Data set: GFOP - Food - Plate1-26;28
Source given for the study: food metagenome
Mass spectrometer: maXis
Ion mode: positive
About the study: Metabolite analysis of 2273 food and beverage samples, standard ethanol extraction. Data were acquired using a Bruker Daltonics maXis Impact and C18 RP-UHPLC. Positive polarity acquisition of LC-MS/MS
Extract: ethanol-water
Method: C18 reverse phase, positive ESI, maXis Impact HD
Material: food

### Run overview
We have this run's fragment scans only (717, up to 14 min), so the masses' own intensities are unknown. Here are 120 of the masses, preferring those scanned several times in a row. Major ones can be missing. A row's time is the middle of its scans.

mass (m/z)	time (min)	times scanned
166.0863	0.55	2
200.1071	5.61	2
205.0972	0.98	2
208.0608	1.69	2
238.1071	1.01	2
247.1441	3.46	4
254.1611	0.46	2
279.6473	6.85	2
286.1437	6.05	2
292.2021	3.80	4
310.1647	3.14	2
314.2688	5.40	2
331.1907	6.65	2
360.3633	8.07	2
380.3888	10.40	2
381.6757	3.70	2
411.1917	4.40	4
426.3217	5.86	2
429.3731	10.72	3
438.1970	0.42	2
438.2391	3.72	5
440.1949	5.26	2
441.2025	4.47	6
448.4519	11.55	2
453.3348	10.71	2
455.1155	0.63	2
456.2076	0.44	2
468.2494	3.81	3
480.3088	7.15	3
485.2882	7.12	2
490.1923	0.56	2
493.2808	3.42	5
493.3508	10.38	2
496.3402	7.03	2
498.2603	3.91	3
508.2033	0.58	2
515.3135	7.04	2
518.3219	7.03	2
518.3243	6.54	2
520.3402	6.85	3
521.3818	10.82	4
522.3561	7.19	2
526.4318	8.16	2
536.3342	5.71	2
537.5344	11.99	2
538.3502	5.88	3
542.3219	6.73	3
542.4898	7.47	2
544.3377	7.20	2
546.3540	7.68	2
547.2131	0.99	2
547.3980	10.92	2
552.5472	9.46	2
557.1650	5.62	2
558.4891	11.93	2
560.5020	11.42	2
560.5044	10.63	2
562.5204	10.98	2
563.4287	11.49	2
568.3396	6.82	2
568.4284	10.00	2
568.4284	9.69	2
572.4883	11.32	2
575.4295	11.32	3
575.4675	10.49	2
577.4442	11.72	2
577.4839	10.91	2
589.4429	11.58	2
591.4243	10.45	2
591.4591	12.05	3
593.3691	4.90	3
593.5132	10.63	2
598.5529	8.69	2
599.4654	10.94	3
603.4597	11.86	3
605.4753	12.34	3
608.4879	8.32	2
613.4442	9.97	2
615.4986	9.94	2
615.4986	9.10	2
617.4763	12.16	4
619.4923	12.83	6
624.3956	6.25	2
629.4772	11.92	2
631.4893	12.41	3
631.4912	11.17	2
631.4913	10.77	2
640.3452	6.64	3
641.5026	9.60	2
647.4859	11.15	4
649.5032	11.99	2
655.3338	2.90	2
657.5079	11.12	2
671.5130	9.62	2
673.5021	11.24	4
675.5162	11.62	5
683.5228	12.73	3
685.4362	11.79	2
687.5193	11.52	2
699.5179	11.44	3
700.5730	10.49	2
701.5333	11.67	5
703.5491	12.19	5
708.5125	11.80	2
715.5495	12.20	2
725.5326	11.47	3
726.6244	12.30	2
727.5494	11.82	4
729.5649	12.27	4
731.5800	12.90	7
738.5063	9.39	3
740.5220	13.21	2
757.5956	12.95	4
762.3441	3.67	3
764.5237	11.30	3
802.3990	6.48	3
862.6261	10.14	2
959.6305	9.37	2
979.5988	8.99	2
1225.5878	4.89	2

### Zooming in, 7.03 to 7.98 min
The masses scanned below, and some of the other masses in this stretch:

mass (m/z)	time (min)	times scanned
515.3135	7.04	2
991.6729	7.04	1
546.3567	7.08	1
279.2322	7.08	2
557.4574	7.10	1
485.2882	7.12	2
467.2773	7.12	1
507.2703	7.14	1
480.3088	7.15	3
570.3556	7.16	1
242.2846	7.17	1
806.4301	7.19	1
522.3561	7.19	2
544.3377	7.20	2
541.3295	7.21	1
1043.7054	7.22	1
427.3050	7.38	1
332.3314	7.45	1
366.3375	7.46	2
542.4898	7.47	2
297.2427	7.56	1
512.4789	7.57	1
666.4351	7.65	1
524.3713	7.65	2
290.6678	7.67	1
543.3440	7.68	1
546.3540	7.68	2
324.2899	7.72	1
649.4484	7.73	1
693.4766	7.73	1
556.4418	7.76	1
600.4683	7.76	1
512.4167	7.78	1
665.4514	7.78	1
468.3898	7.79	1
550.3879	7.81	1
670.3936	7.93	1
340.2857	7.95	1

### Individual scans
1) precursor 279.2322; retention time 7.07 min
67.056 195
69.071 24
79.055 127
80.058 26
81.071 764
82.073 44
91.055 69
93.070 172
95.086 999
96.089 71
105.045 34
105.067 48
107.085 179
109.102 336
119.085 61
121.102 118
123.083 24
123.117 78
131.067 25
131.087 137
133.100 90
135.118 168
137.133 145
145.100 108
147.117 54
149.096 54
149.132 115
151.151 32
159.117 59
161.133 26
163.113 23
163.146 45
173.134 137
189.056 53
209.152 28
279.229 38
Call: Composition C18H31O2+; not identified further. Likely class: Fatty Acyls. A better scan would help confirm this.
Annotated peaks: 279.229: C18H31O2+ precursor | 149.132: C11H17+ loss of C7H14O2 | 149.096: C10H13O+ loss of C8H18O | 147.117: C11H15+ loss of C7H16O2 | 137.133: C10H17+ loss of C8H14O2 | 135.118: C10H15+ loss of C8H16O2 | 123.117: C9H15+ loss of C9H16O2 | 121.102: C9H13+ loss of C9H18O2 | 119.085: C9H11+ loss of C9H20O2 | 109.102: C8H13+ loss of C10H18O2 | 107.085: C8H11+ loss of C10H20O2 | 95.086: C7H11+ loss of C11H20O2 | 93.070: C7H9+ loss of C11H22O2 | 91.055: C7H7+ loss of C11H24O2 | 81.071: C6H9+ loss of C12H22O2

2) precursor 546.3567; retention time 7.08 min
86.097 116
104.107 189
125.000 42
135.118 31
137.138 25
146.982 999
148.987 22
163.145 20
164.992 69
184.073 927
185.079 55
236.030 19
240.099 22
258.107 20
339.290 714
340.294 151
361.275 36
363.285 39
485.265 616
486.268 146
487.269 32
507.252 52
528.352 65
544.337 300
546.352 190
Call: Composition C28H53NO7P+; not identified further.

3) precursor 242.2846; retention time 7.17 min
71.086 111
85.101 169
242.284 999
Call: Composition C16H36N+; not identified further. Likely class: Organonitrogen compounds.
Annotated peaks: 242.284: C16H36N+ precursor | 85.101: C6H13+ loss of C10H23N | 71.086: C5H11+ loss of C11H25N

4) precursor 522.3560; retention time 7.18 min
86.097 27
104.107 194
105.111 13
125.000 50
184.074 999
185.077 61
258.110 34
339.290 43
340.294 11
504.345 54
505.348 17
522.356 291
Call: Fragments are those of a lysophosphatidylcholine. Mass fits LPC 18:1, C26H52NO7P, as [M+H]+.
Annotated peaks: 522.356: C26H53NO7P+ precursor | 504.345: C26H51NO6P+ loss of H2O | 339.290: C21H39O3+ loss of C5H14NO4P | 184.074: C5H15NO4P+ | 125.000: C2H6O4P+ | 104.107: C5H14NO+

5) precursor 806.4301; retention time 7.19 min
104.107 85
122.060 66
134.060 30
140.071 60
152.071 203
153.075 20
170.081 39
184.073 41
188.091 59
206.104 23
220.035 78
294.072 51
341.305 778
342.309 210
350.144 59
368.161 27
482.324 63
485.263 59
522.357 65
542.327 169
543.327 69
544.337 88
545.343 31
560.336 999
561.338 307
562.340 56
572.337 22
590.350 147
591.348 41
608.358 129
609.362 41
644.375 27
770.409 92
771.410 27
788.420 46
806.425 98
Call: Small ions: 152.071 C8H10NO2+, 140.071 C7H10NO2+, 122.060 C7H8NO+, 104.107 C5H14NO+. No confident formula. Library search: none.

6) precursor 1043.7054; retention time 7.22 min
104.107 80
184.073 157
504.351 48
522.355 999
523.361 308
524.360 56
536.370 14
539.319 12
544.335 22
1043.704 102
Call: Comes out with scan 4, and the two masses fit one molecule, C26H52NO7P, as [M+H]+ there and [2M+H]+ here. The ion is then C52H105N2O14P2+.

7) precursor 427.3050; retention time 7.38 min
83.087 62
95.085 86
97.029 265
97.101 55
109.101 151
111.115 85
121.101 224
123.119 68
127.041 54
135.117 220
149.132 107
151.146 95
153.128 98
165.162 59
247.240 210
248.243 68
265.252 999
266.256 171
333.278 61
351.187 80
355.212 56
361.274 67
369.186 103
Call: Tentative composition C24H43O6+.

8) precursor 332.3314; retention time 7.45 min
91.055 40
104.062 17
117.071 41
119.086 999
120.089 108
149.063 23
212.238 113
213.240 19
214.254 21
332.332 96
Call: Likely dodecyl-[(4-ethylphenyl)methyl]-dimethylazanium, CCCCCCCCCCCC[N+](C)(C)Cc1ccc(CC)cc1 or a close isomer (C23H42N, [M]+). Likely class: Benzene and substituted derivatives.
Annotated peaks: 332.332: C23H42N+ precursor | 212.238: C14H30N+ loss of C9H12 | 119.086: C9H11+ | 117.071: C9H9+

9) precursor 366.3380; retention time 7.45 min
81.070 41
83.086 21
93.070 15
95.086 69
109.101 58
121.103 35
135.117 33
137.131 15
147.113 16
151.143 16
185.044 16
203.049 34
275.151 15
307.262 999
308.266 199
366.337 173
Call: Ion C23H44NO2+, likely [M]+ of C23H44NO2; structure open.
Annotated peaks: 366.337: C23H44NO2+ precursor | 307.262: C20H35O2+ loss of C3H9N | 109.101: C8H13+ | 95.086: C7H11+ | 81.070: C6H9+

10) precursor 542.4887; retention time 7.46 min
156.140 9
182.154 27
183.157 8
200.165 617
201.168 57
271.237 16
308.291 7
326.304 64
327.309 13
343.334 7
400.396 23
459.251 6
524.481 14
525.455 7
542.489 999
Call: Candidate ion formulas, none certain: C31H64N3O4+, score 0.24. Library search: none.

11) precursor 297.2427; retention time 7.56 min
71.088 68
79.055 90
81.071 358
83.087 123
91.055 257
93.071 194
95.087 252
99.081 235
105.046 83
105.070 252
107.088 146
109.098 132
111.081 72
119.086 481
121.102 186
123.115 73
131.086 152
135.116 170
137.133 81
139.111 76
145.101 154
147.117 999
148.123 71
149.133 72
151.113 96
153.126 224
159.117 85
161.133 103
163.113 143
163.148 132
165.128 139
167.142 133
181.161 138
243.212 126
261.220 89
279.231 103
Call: Ion C18H33O3+, likely [M+H]+ of C18H32O3; structure open. A better scan would help confirm this.
Annotated peaks: 165.128: C11H17O+ loss of C7H16O2 | 163.148: C12H19+ loss of C6H14O3 | 161.133: C12H17+ | 159.117: C12H15+ | 149.133: C11H17+ loss of C7H16O3 | 147.117: C11H15+ | 145.101: C11H13+ | 139.111: C9H15O+ loss of C9H18O2 | 137.133: C10H17+ loss of C8H16O3 | 135.116: C10H15+ loss of C8H18O3 | 131.086: C10H11+ | 121.102: C9H13+ loss of C9H20O3 | 119.086: C9H11+ | 111.081: C7H11O+ loss of C11H22O2 | 105.070: C8H9+ | 99.081: C6H11O+ loss of C12H22O2 | 91.055: C7H7+ | 79.055: C6H7+

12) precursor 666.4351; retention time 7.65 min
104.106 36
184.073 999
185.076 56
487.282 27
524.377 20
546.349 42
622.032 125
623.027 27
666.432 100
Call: A weak lead: PC 25:1;O2, C33H64NO10P, [M+H]+.
Annotated peaks: 666.432: C33H65NO10P+ precursor | 184.073: C5H15NO4P+

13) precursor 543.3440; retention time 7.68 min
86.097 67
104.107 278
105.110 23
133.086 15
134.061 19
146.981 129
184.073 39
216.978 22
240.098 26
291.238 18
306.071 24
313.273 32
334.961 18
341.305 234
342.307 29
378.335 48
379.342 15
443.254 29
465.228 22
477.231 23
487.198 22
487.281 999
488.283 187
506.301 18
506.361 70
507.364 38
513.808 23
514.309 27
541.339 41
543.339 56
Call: Neutral losses: C4H8 to 487.281. Small ions: 104.107 C5H14NO+. Candidate ion formulas, none certain: C31H47N2O6+, score 0.13. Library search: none.

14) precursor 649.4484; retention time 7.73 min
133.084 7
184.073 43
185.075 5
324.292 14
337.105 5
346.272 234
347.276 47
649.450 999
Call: Tentative composition C36H64NaO8+. What was isolated is the M+2 isotope of that ion.

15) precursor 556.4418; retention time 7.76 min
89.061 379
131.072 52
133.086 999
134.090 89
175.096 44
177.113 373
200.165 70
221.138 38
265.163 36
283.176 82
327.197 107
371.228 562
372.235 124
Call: [M+NH4]+ of C28H58O9; a weak lead is Octaethylene glycol monododecyl ether, CCCCCCCCCCCCOCCOCCOCCOCCOCCOCCOCCOCCO or something close to it.
Annotated peaks: 371.228: C16H35O9+ loss of C12H27N | 283.176: C12H27O7+ | 200.165: C11H22NO2+ | 177.113: C8H17O4+ | 175.096: C8H15O4+ | 133.086: C6H13O3+ | 89.061: C4H9O2+

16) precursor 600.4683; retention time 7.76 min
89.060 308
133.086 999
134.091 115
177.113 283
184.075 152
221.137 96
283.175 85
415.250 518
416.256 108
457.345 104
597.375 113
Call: Likely Polidocanol, CCCCCCCCCCCCOCCOCCOCCOCCOCCOCCOCCOCCOCCO or a close isomer (C30H62O10, [M+NH4]+). Likely class: Organooxygen compounds.
Annotated peaks: 283.175: C12H27O7+ | 184.075: C12H10NO+ | 177.113: C8H17O4+ | 133.086: C6H13O3+ | 89.060: C4H9O2+

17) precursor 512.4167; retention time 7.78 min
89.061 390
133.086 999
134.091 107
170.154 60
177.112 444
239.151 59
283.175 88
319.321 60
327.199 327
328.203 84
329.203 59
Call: Ion C26H58NO8+, likely [M+NH4]+ of C26H54O8; structure open. Likely class: Organooxygen compounds. A better scan would help confirm this.
Annotated peaks: 283.175: C12H27O7+ | 177.112: C8H17O4+ | 170.154: C10H20NO+ | 133.086: C6H13O3+
Possible structures for C26H54O8 [M+NH4]+ (probability): Dodecylheptaglycol, CCCCCCCCCCCCOCCOCCOCCOCCOCCOCCOCCO (0.29) | CCCCCCCCCCC(C)OCCOCCOCCOCCOCCOCCOCCO (in silico) (0.05) | something else (0.66)

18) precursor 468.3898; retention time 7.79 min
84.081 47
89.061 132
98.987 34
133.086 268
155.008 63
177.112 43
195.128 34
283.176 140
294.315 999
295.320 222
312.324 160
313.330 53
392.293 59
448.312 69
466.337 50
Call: Tentative composition C24H54NO7+.

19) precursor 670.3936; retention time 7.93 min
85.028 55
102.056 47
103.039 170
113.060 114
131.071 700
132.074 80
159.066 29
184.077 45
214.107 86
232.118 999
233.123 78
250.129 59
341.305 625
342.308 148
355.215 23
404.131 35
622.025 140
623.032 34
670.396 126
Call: Small ions: 131.071 C6H11O3+, 113.060 C6H9O2+, 103.039 C4H7O3+, 85.028 C4H5O2+. No confident formula. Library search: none.

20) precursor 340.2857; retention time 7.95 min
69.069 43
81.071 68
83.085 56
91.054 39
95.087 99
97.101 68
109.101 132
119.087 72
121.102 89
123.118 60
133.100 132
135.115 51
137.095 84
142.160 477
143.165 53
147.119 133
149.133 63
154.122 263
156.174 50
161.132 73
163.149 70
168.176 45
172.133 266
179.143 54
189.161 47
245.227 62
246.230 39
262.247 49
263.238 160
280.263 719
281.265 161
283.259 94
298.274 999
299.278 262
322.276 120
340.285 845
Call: Composition C20H38NO3+; not identified further.
Annotated peaks: 340.285: C20H38NO3+ precursor | 298.274: C18H36NO2+ loss of C2H2O | 280.263: C18H34NO+ loss of C2H4O2 | 263.238: C18H31O+ loss of C2H7NO2 | 245.227: C18H29+ | 179.143: C12H19O+ loss of C8H19NO2 | 172.133: C9H18NO2+ loss of C11H20O | 163.149: C12H19+ loss of C8H19NO3 | 161.132: C12H17+ | 156.174: C10H22N+ loss of C10H16O3 | 154.122: C9H16NO+ loss of C11H22O2 | 149.133: C11H17+ loss of C9H21NO3 | 142.160: C9H20N+ loss of C11H18O3 | 123.118: C9H15+ | 121.102: C9H13+ | 109.101: C8H13+ | 97.101: C7H13+ | 83.085: C6H11+ | 69.069: C5H9+

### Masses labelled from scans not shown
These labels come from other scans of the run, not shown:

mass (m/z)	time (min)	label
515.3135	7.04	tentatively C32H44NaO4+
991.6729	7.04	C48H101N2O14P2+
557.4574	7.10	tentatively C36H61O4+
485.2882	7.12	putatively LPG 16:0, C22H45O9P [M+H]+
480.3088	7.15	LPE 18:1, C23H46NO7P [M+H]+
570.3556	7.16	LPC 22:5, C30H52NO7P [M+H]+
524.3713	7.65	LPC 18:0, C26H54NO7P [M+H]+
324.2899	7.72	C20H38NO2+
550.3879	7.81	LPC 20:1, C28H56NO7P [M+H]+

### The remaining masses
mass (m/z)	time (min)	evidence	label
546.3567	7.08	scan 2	probably C28H53NO7P+
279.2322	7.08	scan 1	probably C18H31O2+
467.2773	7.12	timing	probably [M+H-H2O]+ of the molecule that gives 485.2882 (putatively LPG 16:0)
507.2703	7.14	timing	probably [M+Na]+ of the molecule that gives 485.2882 (putatively LPG 16:0)
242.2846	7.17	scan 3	C16H36N+
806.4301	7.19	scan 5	unassigned
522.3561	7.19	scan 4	LPC 18:1, C26H52NO7P [M+H]+
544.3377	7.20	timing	probably [M+Na]+ of the molecule that gives 522.3561 (LPC 18:1)
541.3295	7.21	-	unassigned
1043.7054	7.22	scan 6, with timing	probably [2M+H]+ of the molecule that gives 522.3561 (LPC 18:1)
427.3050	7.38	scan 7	tentatively C24H43O6+
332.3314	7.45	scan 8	likely dodecyl-[(4-ethylphenyl)methyl]-dimethylazanium or an isomer, C23H42N [M]+, usually a lab contaminant
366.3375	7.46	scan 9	probably C23H44NO2 [M]+
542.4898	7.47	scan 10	unassigned
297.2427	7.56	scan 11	probably C18H32O3 [M+H]+
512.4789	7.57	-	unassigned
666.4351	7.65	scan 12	tentatively PC 25:1;O2, C33H64NO10P [M+H]+
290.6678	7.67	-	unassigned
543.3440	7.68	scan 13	unassigned
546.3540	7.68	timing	probably [M+Na]+ of the molecule that gives 524.3713 (LPC 18:0)
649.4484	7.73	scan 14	perhaps an isotope peak of C36H64NaO8+
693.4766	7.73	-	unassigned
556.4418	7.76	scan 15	tentatively Octaethylene glycol monododecyl ether or an isomer, C28H58O9 [M+NH4]+, usually a lab contaminant
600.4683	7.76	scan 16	likely Polidocanol or an isomer, C30H62O10 [M+NH4]+, usually a lab contaminant
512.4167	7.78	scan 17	probably C26H54O8 [M+NH4]+
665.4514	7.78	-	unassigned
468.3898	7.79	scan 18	tentatively C24H54NO7+
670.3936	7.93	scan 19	unassigned
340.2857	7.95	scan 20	C20H38NO3+

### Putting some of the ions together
- At 7.12 min, 3 masses probably come from one molecule, putatively LPG 16:0 (C22H45O9P): 485.2882 [M+H]+, 507.2703 [M+Na]+ and 467.2773 [M+H-H2O]+.
- At 7.19 min, 3 masses probably come from one molecule, LPC 18:1 (C26H52NO7P): 522.3561 [M+H]+, 544.3377 [M+Na]+ and 1043.7054 [2M+H]+.
- At 7.65 min, 2 masses probably come from one molecule, LPC 18:0 (C26H54NO7P): 524.3713 [M+H]+ and 546.3540 [M+Na]+.